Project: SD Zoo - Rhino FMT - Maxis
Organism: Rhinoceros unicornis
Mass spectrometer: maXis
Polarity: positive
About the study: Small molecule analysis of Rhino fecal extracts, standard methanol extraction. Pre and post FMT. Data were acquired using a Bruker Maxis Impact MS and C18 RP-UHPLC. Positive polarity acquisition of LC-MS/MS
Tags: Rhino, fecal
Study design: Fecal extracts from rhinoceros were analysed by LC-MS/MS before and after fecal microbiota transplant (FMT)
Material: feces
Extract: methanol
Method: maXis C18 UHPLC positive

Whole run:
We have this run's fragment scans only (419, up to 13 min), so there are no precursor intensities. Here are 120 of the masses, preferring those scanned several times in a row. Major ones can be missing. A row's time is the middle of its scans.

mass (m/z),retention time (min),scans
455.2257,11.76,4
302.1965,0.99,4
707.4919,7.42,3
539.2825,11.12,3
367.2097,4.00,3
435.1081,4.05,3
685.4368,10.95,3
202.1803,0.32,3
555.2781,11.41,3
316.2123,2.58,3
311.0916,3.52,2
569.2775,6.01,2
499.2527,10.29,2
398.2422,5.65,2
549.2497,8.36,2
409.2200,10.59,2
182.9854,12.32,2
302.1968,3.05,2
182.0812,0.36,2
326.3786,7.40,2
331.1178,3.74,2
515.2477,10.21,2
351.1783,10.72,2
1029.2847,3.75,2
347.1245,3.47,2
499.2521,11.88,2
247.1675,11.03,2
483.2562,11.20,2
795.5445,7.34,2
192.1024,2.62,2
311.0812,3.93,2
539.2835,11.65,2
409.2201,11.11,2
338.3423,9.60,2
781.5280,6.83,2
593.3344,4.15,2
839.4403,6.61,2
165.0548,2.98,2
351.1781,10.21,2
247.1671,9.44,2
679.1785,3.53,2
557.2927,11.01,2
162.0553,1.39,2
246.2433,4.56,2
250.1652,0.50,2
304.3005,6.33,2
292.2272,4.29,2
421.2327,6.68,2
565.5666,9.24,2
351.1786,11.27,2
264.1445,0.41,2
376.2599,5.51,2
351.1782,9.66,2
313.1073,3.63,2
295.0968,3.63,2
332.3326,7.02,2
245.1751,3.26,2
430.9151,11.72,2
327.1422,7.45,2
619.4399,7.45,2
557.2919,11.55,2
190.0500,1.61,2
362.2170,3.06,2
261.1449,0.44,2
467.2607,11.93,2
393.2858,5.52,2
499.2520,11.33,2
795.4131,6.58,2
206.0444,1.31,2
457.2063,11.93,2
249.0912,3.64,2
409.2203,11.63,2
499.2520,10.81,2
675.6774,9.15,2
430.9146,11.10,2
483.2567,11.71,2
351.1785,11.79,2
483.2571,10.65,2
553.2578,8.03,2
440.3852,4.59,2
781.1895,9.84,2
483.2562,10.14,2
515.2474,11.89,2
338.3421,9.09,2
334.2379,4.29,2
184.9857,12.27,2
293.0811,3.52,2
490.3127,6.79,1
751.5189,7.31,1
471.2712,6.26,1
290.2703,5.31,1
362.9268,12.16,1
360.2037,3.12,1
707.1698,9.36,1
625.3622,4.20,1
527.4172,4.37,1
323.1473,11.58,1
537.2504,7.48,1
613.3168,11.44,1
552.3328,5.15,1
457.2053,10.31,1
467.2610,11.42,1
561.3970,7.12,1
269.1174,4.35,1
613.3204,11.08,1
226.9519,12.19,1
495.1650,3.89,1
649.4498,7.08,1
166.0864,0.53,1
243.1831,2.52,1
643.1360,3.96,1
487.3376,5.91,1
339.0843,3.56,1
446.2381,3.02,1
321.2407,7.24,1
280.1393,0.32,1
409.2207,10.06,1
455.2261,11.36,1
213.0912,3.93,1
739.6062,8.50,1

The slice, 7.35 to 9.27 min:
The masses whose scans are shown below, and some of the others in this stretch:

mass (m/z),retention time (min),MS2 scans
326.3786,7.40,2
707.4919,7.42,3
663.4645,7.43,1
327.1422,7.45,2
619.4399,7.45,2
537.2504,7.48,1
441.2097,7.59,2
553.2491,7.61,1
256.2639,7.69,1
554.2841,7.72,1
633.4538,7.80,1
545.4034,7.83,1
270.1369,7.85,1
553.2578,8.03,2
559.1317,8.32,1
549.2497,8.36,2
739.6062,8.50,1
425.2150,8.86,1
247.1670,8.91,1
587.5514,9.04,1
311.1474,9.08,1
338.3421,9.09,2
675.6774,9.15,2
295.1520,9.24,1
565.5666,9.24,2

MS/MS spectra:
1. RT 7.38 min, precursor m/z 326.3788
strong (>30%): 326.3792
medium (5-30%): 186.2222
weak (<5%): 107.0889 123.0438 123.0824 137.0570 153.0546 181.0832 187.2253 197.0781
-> Tentatively Didecyl-dimethylammonium, CCCCCCCCCC[N+](C)(C)CCCCCCCCCC or a related isomer (C22H48N, [M]+). Likely class: Organonitrogen compounds. A better scan would help confirm this.
Peak formulas, by exact mass: 326.3792 = precursor | 186.2222 = C12H28N+

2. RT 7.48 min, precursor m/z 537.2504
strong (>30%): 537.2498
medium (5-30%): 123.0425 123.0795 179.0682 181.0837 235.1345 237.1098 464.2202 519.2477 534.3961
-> Tentative composition C32H33N4O4+. A better scan would help confirm this.

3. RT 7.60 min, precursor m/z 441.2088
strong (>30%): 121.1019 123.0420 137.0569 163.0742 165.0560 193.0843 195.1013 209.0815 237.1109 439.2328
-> Small ions: 121.1019 C9H13+. No confident formula. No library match.

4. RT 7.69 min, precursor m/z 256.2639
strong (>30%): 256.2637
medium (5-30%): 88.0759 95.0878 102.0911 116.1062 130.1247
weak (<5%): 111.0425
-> Ion formula C16H34NO+; adduct and structure open. A better scan would help confirm this.

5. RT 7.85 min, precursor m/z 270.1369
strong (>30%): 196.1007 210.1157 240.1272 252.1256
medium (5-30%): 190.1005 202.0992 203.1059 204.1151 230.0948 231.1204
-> Mass differences fit H2O to 252.1256, CH2O to 240.1272, C2H4O2 to 210.1157. Formula candidates: C12H21N3O2P+, score 0.14. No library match.

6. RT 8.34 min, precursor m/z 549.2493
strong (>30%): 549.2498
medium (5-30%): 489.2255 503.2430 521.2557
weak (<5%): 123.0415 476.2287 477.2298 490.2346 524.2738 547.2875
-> Tentative composition C32H37O8+.

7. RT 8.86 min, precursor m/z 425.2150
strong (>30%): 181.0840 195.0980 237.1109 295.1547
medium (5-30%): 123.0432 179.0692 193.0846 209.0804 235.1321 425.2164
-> Ion C20H34NaO8+, likely [M+Na]+ of C20H34O8; structure open.
Peak formulas, by exact mass: 425.2164 = precursor | 295.1547 = C16H23O5+ | 209.0804 = C11H13O4+ | 193.0846 = C9H14NaO3+ | 181.0840 = C8H14NaO3+ | 179.0692 = C8H12NaO3+

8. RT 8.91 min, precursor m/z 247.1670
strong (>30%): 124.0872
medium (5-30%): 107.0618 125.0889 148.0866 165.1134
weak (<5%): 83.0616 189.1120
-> Tentative composition C12H19N6+.
Peak formulas, by exact mass: 165.1134 = C8H13N4+ | 148.0866 = C8H10N3+ | 124.0872 = C6H10N3+

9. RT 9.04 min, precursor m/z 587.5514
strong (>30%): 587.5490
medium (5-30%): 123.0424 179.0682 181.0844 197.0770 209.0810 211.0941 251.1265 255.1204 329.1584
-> Tentative composition C36H72N2NaO2+. Another ion of the same compound would help confirm this.

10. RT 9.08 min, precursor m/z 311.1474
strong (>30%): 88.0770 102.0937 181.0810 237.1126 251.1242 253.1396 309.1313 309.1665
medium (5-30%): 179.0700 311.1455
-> Tentative composition C14H24NaO6+. A better scan would help confirm this. Some main peaks are unassigned, so the spectrum may be mixed.

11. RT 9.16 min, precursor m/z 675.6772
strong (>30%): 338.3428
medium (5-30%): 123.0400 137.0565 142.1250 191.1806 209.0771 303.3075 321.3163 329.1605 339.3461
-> Tentative composition C44H87N2O2+.
Peak formulas, by exact mass: 338.3428 = C22H44NO+ | 321.3163 = C22H41O+ | 191.1806 = C14H23+

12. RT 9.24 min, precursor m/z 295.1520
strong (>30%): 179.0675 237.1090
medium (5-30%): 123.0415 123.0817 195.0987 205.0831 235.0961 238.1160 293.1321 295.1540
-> Tentative composition C14H24NaO5+.
Peak formulas, by exact mass: 295.1540 = precursor | 205.0831 = C10H14NaO3+ | 195.0987 = C9H16NaO3+ | 179.0675 = C8H12NaO3+ | 123.0817 = C8H11O+
Possible structures for C14H24O5 [M+Na]+ (probability): 1,2-bis[(4S)-2,2-dimethyl-1,3-dioxolan-4-yl]but-3-en-2-ol, C=CC(O)(CC1COC(C)(C)O1)C1COC(C)(C)O1 (16%) | not listed (84%)

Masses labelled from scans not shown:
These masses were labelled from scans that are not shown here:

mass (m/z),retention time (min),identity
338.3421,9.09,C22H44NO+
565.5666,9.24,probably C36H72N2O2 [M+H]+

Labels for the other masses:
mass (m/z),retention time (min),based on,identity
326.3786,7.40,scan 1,"tentatively Didecyl-dimethylammonium or an isomer, C22H48N [M]+, usually a lab contaminant"
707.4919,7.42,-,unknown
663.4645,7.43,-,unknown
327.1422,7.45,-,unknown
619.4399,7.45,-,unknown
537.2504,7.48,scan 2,tentatively C32H33N4O4+
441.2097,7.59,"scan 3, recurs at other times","unknown (perhaps background, or a peak's tail)"
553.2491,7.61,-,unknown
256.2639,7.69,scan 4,probably C16H34NO+
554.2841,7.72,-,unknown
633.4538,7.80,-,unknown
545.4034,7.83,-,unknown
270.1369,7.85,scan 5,unknown
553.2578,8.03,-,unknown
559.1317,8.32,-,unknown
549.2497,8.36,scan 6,tentatively C32H37O8+
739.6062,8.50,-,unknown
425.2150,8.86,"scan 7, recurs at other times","probably C20H34O8 [M+Na]+ (perhaps background, or a peak's tail)"
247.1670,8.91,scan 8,tentatively C12H19N6+
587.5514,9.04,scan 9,tentatively C36H72N2NaO2+
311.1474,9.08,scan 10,tentatively C14H24NaO6+ (the spectrum may be mixed)
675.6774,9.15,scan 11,tentatively C44H87N2O2+
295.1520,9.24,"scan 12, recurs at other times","tentatively C14H24NaO5+ (perhaps background, or a peak's tail)"